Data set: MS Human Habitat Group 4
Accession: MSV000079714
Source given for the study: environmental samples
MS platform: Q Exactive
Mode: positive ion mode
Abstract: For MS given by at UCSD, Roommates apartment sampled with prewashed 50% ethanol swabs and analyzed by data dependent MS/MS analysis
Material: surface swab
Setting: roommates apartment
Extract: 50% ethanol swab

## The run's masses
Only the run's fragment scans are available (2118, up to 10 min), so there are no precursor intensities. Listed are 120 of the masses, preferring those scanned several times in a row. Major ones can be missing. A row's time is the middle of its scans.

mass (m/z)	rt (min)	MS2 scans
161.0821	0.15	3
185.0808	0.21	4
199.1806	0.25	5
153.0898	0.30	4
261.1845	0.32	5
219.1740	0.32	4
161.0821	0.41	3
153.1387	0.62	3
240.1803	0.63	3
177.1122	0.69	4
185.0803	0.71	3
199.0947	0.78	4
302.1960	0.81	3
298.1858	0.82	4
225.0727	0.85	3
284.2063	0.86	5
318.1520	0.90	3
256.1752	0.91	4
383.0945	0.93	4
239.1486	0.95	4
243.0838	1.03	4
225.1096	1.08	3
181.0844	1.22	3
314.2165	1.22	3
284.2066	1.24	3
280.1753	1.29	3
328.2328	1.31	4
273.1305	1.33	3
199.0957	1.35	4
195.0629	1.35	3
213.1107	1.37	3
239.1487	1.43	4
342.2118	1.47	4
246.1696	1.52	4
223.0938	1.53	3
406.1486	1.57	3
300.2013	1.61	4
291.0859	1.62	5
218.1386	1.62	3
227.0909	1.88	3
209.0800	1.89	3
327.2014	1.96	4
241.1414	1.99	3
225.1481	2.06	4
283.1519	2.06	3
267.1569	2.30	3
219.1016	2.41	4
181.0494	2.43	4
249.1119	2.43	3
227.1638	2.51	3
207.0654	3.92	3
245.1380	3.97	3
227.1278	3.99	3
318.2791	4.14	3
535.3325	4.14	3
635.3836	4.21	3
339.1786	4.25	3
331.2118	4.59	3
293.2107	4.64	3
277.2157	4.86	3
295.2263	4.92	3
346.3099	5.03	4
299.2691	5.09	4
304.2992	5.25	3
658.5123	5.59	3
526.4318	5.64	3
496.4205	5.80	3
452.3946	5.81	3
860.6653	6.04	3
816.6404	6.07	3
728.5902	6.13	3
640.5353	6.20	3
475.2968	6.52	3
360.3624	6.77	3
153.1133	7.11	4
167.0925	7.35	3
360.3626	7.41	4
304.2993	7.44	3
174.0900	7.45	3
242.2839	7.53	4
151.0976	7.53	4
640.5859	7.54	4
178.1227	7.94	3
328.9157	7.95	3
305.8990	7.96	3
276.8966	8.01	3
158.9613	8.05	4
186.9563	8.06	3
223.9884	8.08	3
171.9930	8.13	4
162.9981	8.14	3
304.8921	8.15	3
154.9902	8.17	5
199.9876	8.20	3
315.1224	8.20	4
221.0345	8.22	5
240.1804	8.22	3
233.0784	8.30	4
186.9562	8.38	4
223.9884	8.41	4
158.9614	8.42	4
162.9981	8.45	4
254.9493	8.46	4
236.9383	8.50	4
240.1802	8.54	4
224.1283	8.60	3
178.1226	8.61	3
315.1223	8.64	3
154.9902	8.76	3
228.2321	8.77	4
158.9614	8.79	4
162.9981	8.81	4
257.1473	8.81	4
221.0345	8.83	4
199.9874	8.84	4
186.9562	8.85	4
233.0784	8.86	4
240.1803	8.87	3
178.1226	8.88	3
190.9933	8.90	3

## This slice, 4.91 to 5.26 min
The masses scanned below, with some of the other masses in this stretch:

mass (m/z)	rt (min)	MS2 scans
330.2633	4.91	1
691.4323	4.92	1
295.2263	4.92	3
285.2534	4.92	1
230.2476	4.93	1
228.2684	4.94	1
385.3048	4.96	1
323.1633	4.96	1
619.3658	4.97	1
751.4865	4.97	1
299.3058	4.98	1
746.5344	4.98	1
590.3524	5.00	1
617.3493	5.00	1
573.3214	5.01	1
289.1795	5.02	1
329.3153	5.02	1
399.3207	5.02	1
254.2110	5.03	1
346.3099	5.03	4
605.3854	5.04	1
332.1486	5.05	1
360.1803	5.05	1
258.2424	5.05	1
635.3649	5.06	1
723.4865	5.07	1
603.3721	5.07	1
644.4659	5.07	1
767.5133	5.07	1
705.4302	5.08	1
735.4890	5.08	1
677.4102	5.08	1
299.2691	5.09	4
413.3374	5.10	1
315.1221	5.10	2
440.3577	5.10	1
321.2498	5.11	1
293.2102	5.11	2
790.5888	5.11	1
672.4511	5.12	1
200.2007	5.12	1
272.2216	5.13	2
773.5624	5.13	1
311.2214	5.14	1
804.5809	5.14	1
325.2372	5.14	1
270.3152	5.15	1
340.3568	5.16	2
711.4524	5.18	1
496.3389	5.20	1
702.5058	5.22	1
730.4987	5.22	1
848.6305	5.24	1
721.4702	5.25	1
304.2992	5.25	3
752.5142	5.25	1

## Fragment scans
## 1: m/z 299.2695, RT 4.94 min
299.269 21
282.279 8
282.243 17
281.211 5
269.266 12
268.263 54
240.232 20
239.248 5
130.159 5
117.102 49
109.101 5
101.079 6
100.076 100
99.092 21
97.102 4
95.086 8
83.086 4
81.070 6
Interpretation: Likely formula C17H34N2O2 ([M+H]+, ion C17H35N2O2+). Confidence 0.84.
Structure candidates for C17H34N2O2 [M+H]+, most likely first: 0.30 N-(5-amino-5-oxopentyl)dodecanamide, CCCCCCCCCCCC(=O)NCCCCC(N)=O; 0.08 CCCCCCCCCCCC(=O)NCCCNC(C)=O (in silico); 0.62 not listed
Annotated peaks: 81.070 C6H9+; 83.086 C6H11+; 95.086 C7H11+; 99.092 C5H11N2+; 100.076 C5H10NO+; 109.101 C8H13+; 117.102 C5H13N2O+; 130.159 C8H20N+; 239.248 C15H31N2+ (C2H4O2 lost); 240.232 C15H30NO+ (C2H5NO lost); 282.243 C17H32NO2+ (NH3 lost); 299.269 C17H35N2O2+ (precursor)

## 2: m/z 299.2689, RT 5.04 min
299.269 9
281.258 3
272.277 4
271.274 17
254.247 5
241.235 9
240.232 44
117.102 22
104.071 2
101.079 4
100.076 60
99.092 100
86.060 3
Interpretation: Ion formula C17H35N2O2+; adduct and structure open. Confidence 1.00.
Annotated peaks: 99.092 C5H11N2+; 100.076 C5H10NO+; 117.102 C5H13N2O+; 240.232 C15H30NO+ (C2H5NO lost); 254.247 C16H32NO+ (CH3NO lost); 271.274 C16H35N2O+ (CO lost); 299.269 C17H35N2O2+ (precursor)

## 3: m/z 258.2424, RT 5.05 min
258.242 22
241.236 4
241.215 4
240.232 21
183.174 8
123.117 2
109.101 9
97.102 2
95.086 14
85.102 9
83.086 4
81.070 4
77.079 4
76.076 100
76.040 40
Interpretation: [M+H]+ of C15H31NO2. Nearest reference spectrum Lauric isopropanolamide, CCCCCCCCCCCC(=O)NCC(C)O; the fit is partial, so an isomer is as likely. Chain isomers are possible. Belongs to Lipids and lipid-like molecules > Fatty Acyls.
Annotated peaks: 76.076 C3H10NO+; 81.070 C6H9+; 83.086 C6H11+; 85.102 C6H13+; 95.086 C7H11+; 97.102 C7H13+; 109.101 C8H13+; 123.117 C9H15+; 183.174 C12H23O+ (C3H9NO lost); 240.232 C15H30NO+ (H2O lost); 241.215 C15H29O2+ (NH3 lost); 258.242 C15H32NO2+ (precursor)

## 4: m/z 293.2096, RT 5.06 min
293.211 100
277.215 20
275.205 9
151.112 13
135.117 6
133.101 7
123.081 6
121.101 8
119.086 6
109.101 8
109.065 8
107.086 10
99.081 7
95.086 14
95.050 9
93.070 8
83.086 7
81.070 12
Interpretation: Ion formula C18H29O3+; adduct and structure open. Confidence 1.00. Likely class: Fatty Acyls.
Annotated peaks: 81.070 C6H9+; 83.086 C6H11+; 93.070 C7H9+; 95.050 C6H7O+; 95.086 C7H11+; 99.081 C6H11O+; 107.086 C8H11+; 109.065 C7H9O+; 109.101 C8H13+; 119.086 C9H11+; 121.101 C9H13+; 123.081 C8H11O+; 135.117 C10H15+; 151.112 C10H15O+; 293.211 C18H29O3+ (precursor)

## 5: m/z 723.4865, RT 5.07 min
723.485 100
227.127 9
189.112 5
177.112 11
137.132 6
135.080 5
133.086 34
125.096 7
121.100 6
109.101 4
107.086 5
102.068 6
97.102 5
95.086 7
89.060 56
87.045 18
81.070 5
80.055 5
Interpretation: By mass alone: 137.132 C10H17+, 109.101 C8H13+, 107.086 C8H11+, 97.102 C7H13+, 95.086 C7H11+, 89.060 C4H9O2+, 87.045 C4H7O2+, 81.070 C6H9+. Possible markers: 89.060 (polyethylene glycol unit). Ranked ion formulas (unconfirmed): C37H71O13+ 0.16.

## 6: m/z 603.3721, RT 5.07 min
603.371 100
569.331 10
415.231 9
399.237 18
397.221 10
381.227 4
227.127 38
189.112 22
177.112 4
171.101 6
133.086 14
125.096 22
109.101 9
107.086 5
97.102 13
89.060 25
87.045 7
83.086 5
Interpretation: By mass alone: 109.101 C8H13+, 107.086 C8H11+, 97.102 C7H13+, 89.060 C4H9O2+, 87.045 C4H7O2+, 83.086 C6H11+. Possible markers: 89.060 (polyethylene glycol unit).

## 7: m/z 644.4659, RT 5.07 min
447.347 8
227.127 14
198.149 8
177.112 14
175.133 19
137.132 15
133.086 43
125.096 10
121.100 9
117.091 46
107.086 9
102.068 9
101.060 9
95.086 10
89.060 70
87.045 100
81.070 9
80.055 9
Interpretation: Ion formula probably C32H67O12+. The selected precursor is its M+1 isotope peak. Confidence 0.70.

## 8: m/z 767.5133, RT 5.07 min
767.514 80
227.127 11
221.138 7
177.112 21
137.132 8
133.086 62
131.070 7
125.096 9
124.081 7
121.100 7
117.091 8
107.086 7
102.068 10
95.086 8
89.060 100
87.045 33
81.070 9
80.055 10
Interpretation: By mass alone: 137.132 C10H17+, 117.091 C6H13O2+, 107.086 C8H11+, 95.086 C7H11+, 89.060 C4H9O2+, 87.045 C4H7O2+, 81.070 C6H9+. Possible markers: 89.060 (polyethylene glycol unit).

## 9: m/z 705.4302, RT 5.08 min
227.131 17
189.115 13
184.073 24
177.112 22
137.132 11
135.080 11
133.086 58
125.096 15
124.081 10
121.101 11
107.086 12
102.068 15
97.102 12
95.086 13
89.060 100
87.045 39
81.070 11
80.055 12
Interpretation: By mass alone: 137.132 C10H17+, 107.086 C8H11+, 97.102 C7H13+, 95.086 C7H11+, 89.060 C4H9O2+, 87.045 C4H7O2+, 81.070 C6H9+. Possible markers: 89.060 (polyethylene glycol unit).

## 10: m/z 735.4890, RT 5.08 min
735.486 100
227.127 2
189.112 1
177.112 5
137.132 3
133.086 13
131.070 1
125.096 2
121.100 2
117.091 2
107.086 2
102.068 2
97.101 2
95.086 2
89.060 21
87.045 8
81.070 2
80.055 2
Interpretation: Ranked ion formulas (unconfirmed): C38H71O13+ 0.56. If right, neutral C38H70O13, [M+H]+. Under C38H71O13+: assigned product ions: 227.127 C12H19O4+, 189.112 C9H17O4+, 177.112 C8H17O4+, 137.132 C10H17+, 131.070 C6H11O3+, 125.096 C8H13O+, 117.091 C6H13O2+, 107.086 C8H11+, 97.101 C7H13+, 95.086 C7H11+, 89.060 C4H9O2+, 87.045 C4H7O2+, 81.070 C6H9+.

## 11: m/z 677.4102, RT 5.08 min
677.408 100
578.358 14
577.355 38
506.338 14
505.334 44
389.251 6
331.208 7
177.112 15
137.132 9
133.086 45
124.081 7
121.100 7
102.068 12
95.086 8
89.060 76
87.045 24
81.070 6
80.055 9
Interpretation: By mass alone: 137.132 C10H17+, 95.086 C7H11+, 89.060 C4H9O2+, 87.045 C4H7O2+, 81.070 C6H9+. Possible markers: 89.060 (polyethylene glycol unit).

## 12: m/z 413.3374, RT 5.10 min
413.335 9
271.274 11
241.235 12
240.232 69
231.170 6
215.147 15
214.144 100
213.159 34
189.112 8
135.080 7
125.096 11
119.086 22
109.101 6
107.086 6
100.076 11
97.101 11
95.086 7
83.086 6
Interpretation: Level 4: C23H44N2O4 | [M+H]+.
Annotated peaks: 83.086 C6H11+; 95.086 C7H11+; 97.101 C7H13+; 100.076 C5H10NO+; 107.086 C8H11+; 109.101 C8H13+; 119.086 C9H11+; 125.096 C8H13O+; 135.080 C9H11O+; 189.112 C9H17O4+; 213.159 C11H21N2O2+; 214.144 C11H20NO3+; 231.170 C11H23N2O3+; 240.232 C15H30NO+; 271.274 C16H35N2O+; 413.335 C23H45N2O4+ (precursor)

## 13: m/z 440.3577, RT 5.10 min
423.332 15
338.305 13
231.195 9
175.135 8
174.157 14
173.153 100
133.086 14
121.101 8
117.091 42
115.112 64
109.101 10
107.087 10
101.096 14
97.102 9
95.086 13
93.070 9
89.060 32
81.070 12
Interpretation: Likely formula C22H46O7 ([M+NH4]+, ion C22H50NO7+). Confidence 0.96. Likely class: Organooxygen compounds.
Structure candidates for C22H46O7 [M+NH4]+, most likely first: 0.24 CCCCOCC(C)OCC(C)OCC(C)OCC(C)OCC(C)OCC(C)O; 0.07 CCCCOC(C)COC(C)COC(C)COC(C)COC(C)COC(C)CO; 0.69 not listed
Annotated peaks: 81.070 C6H9+; 89.060 C4H9O2+; 93.070 C7H9+; 95.086 C7H11+; 97.102 C7H13+; 101.096 C6H13O+; 109.101 C8H13+; 115.112 C7H15O+; 117.091 C6H13O2+; 121.101 C9H13+; 173.153 C10H21O2+; 231.195 C13H27O3+; 338.305 C21H40NO2+; 423.332 C22H47O7+ (NH3 lost)

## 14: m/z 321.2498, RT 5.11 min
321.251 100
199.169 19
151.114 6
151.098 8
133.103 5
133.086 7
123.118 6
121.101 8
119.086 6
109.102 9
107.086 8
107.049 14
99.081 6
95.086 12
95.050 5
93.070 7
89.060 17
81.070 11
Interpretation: Comes out with scan 1, and the two masses fit one molecule, C17H34N2O2, as [M+H]+ there and [M+Na]+ here. So this ion is probably C17H34N2NaO2+.
Annotated peaks: 81.070 C6H9+; 93.070 C7H9+; 95.050 C6H7O+; 95.086 C7H11+; 99.081 C6H11O+; 107.049 C7H7O+; 107.086 C8H11+; 109.102 C8H13+; 119.086 C9H11+; 121.101 C9H13+; 151.098 C9H13NO+•; 199.169 C12H23O2+; 321.251 C17H34N2NaO2+ (precursor)

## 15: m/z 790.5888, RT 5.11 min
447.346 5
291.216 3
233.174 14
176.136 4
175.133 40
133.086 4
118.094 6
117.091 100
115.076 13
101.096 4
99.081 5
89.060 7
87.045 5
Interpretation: Likely CC(O)COC(C)COC(C)COC(C)COC(C)COC(C)COC(C)COC(C)COC(C)COC(C)COC(C)COC(C)COC(C)CO (C39H80O14, [M+NH4]+). Confidence 0.75. Likely class: Organooxygen compounds.
Structure candidates for C39H80O14 [M+NH4]+, most likely first: 0.75 CC(O)COC(C)COC(C)COC(C)COC(C)COC(C)COC(C)COC(C)COC(C)COC(C)COC(C)COC(C)COC(C)CO; 0.25 not listed
Annotated peaks: 87.045 C4H7O2+; 89.060 C4H9O2+; 99.081 C6H11O+; 101.096 C6H13O+; 115.076 C6H11O2+; 117.091 C6H13O2+; 175.133 C9H19O3+; 233.174 C12H25O4+

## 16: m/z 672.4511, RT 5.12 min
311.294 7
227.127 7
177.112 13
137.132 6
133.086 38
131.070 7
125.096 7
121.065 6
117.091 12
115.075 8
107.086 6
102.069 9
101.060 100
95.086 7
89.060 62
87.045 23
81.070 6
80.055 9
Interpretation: Ranked ion formulas (unconfirmed): C32H66NO13+ 0.63. If right, neutral C32H62O13, [M+NH4]+. Under C32H66NO13+: assigned product ions: 311.294 C20H39O2+, 177.112 C8H17O4+, 137.132 C10H17+, 131.070 C6H11O3+, 125.096 C8H13O+, 121.065 C8H9O+, 117.091 C6H13O2+, 115.075 C6H11O2+, 107.086 C8H11+, 101.060 C5H9O2+, 95.086 C7H11+, 89.060 C4H9O2+, 87.045 C4H7O2+, 81.070 C6H9+.

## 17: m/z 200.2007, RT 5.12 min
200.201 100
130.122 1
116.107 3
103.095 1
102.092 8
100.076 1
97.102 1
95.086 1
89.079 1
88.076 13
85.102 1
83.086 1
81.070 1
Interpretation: Ion formula C12H26NO+; adduct and structure open. Confidence 1.00. Likely class: Fatty Acyls.
Annotated peaks: 83.086 C6H11+; 85.102 C6H13+; 88.076 C4H10NO+; 95.086 C7H11+; 97.102 C7H13+; 100.076 C5H10NO+; 102.092 C5H12NO+ (C7H14 lost); 116.107 C6H14NO+ (C6H12 lost); 130.122 C7H16NO+ (C5H10 lost); 200.201 C12H26NO+ (precursor)

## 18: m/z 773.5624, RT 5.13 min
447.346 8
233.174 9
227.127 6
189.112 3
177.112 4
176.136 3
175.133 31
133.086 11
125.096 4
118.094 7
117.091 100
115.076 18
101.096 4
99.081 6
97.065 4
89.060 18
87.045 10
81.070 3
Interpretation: Elutes with scan 15, and the two masses fit one molecule, C39H80O14, as [M+NH4]+ there and [M+H]+ here. So this ion is probably C39H81O14+.
Annotated peaks: 87.045 C4H7O2+; 89.060 C4H9O2+; 97.065 C6H9O+; 99.081 C6H11O+; 101.096 C6H13O+; 115.076 C6H11O2+; 117.091 C6H13O2+; 175.133 C9H19O3+; 227.127 C12H19O4+; 233.174 C12H25O4+

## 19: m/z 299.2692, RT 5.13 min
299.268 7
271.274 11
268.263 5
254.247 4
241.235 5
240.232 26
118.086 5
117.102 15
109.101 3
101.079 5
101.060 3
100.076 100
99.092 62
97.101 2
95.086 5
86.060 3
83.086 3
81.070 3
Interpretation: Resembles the [M+H]+ spectrum of Ornithine-C12:0 (CCCCCCCCCCCC(=O)NC(CCCN)C(=O)O, m/z 315.2642); the precursor differs by -O. Ion C17H35N2O2+, neutral C17H34N2O2. The scaffold is a hypothesis.
Annotated peaks: 81.070 C6H9+; 83.086 C6H11+; 95.086 C7H11+; 97.101 C7H13+; 99.092 C5H11N2+; 100.076 C5H10NO+; 109.101 C8H13+; 117.102 C5H13N2O+; 299.268 C17H35N2O2+ (precursor)

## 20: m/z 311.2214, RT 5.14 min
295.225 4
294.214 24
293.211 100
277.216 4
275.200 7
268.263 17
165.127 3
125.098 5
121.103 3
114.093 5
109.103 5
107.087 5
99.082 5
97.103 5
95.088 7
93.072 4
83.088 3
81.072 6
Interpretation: Likely formula C18H30O4 ([M+H]+, ion C18H31O4+). This scan alone may not settle the call. Confidence 0.77.
Annotated peaks: 275.200 C18H27O2+ (2 H2O lost); 293.211 C18H29O3+ (H2O lost)

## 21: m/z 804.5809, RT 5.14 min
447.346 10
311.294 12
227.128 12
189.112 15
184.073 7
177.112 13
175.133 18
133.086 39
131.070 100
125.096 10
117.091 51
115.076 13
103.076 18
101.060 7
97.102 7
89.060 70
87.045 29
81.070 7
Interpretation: By mass alone: 117.091 C6H13O2+, 115.076 C6H11O2+, 103.076 C5H11O2+, 101.060 C5H9O2+, 97.102 C7H13+, 89.060 C4H9O2+, 87.045 C4H7O2+, 81.070 C6H9+. Possible markers: 89.060 (polyethylene glycol unit).

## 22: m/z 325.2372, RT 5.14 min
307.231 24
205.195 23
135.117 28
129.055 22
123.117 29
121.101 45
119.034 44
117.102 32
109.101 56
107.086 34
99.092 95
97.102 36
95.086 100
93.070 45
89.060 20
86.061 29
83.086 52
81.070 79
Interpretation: Ion formula probably C19H33O4+. Confidence 0.89.
Annotated peaks: 81.070 C6H9+; 83.086 C6H11+; 93.070 C7H9+; 95.086 C7H11+; 97.102 C7H13+; 107.086 C8H11+; 109.101 C8H13+; 119.034 C4H7O4+; 121.101 C9H13+; 123.117 C9H15+; 129.055 C6H9O3+; 135.117 C10H15+; 205.195 C15H25+

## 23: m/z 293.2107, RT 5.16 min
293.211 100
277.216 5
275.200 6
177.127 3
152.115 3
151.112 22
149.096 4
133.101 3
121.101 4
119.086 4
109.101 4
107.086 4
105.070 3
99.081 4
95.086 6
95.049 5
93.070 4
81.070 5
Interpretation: Elutes with scan 20, and together they fit one molecule, C18H30O4, as [M+H]+ there and [M+H-H2O]+ here. The ion is then C18H29O3+.
Annotated peaks: 81.070 C6H9+; 93.070 C7H9+; 95.049 C6H7O+; 95.086 C7H11+; 99.081 C6H11O+; 105.070 C8H9+; 107.086 C8H11+; 109.101 C8H13+; 119.086 C9H11+; 121.101 C9H13+; 149.096 C10H13O+; 151.112 C10H15O+; 177.127 C12H17O+; 275.200 C18H27O2+ (H2O lost); 293.211 C18H29O3+ (precursor)

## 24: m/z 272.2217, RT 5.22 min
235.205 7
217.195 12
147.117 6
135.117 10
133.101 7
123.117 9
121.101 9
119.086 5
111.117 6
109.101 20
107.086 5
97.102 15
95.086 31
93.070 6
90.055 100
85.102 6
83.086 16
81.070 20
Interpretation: Likely formula C15H29NO3 ([M+H]+, ion C15H30NO3+). Confidence 0.99. Likely class: Carboxylic acids and derivatives.
Annotated peaks: 81.070 C6H9+; 83.086 C6H11+; 85.102 C6H13+; 90.055 C3H8NO2+; 93.070 C7H9+; 95.086 C7H11+; 97.102 C7H13+; 107.086 C8H11+; 109.101 C8H13+; 111.117 C8H15+; 119.086 C9H11+; 121.101 C9H13+; 123.117 C9H15+; 135.117 C10H15+; 147.117 C11H15+

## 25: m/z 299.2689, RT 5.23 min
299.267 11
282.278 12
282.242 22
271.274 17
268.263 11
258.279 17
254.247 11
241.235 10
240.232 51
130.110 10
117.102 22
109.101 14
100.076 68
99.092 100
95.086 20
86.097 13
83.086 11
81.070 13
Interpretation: Likely formula C17H34N2O2 ([M+H]+, ion C17H35N2O2+). Confidence 0.86.
Structure candidates for C17H34N2O2 [M+H]+, most likely first: 0.08 CCCCCCCCCCCC(=O)NCCCN(C)C=O (in silico); 0.03 CCCCCCCCCCCC(=O)NCCCCNC=O (in silico); 0.89 not listed
Annotated peaks: 81.070 C6H9+; 83.086 C6H11+; 86.097 C5H12N+; 95.086 C7H11+; 99.092 C5H11N2+; 100.076 C5H10NO+; 109.101 C8H13+; 117.102 C5H13N2O+; 240.232 C15H30NO+ (C2H5NO lost); 254.247 C16H32NO+ (CH3NO lost); 271.274 C16H35N2O+ (CO lost); 282.242 C17H32NO2+ (NH3 lost); 299.267 C17H35N2O2+ (precursor)

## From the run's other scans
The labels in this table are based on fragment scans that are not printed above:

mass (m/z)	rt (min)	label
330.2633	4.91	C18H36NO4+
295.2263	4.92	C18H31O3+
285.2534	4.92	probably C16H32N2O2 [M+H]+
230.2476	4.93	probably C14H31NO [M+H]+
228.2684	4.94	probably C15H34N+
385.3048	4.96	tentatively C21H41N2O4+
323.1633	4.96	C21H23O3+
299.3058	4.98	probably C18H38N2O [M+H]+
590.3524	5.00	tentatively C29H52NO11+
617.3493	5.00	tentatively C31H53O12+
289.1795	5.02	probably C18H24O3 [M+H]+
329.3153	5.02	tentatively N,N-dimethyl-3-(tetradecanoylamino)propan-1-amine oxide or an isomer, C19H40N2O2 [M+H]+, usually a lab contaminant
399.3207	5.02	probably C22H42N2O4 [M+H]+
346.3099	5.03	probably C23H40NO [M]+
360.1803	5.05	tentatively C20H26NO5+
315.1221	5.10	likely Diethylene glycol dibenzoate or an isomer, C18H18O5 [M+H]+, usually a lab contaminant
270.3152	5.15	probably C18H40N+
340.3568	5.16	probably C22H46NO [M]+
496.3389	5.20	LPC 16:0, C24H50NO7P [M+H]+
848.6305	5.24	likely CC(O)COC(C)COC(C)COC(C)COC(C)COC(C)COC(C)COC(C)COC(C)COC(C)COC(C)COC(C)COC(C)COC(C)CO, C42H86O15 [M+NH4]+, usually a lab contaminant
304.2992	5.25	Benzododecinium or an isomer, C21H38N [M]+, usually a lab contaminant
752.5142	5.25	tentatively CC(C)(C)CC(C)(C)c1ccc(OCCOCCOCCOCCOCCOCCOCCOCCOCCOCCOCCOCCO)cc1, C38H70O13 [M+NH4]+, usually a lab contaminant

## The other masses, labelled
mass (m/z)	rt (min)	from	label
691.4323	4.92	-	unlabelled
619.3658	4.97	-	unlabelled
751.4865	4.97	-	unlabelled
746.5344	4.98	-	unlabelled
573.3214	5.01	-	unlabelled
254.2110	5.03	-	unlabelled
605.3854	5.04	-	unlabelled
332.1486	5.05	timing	probably [M+NH4]+ of the molecule that gives 315.1221 (likely Diethylene glycol dibenzoate or an isomer), usually a lab contaminant
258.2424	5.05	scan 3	tentatively Lauric isopropanolamide or an isomer, C15H31NO2 [M+H]+
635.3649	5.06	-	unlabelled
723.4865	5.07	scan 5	unlabelled
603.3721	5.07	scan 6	unlabelled
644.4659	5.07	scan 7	perhaps an isotope peak of C32H67O12+
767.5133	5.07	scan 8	unlabelled
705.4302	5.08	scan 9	unlabelled
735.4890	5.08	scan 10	unlabelled
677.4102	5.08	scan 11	unlabelled
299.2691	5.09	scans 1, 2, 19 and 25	probably C17H34N2O2 [M+H]+
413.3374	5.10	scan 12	probably C23H44N2O4 [M+H]+
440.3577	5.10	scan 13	probably C22H46O7 [M+NH4]+
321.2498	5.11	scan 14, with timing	probably [M+Na]+ of the molecule that gives 299.2691 (C17H34N2O2)
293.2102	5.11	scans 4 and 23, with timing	probably [M+H-H2O]+ of the molecule that gives 311.2214 (C18H30O4)
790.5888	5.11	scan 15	likely CC(O)COC(C)COC(C)COC(C)COC(C)COC(C)COC(C)COC(C)COC(C)COC(C)COC(C)COC(C)COC(C)CO, C39H80O14 [M+NH4]+, usually a lab contaminant
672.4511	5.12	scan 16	unlabelled
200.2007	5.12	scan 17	C12H26NO+
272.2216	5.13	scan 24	probably C15H29NO3 [M+H]+
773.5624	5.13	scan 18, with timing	probably [M+H]+ of the molecule that gives 790.5888 (C39H80O14), usually a lab contaminant
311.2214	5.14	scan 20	probably C18H30O4 [M+H]+
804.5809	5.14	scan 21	unlabelled
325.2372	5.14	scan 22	tentatively C19H33O4+
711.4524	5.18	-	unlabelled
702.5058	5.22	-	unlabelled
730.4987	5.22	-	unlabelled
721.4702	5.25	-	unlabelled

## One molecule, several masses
- At 5.09 min, 2 masses probably come from one molecule, C17H34N2O2: 299.2691 [M+H]+ and 321.2498 [M+Na]+.
- At 5.10 min, 2 masses probably come from one molecule, likely Diethylene glycol dibenzoate or an isomer (C18H18O5), usually a lab contaminant: 315.1221 [M+H]+ and 332.1486 [M+NH4]+.
- At 5.11 min, 2 masses probably come from one molecule, likely CC(O)COC(C)COC(C)COC(C)COC(C)COC(C)COC(C)COC(C)COC(C)COC(C)COC(C)COC(C)COC(C)CO (C39H80O14), usually a lab contaminant: 790.5888 [M+NH4]+ and 773.5624 [M+H]+.
- At 5.14 min, 2 masses probably come from one molecule, C18H30O4: 311.2214 [M+H]+ and 293.2102 [M+H-H2O]+.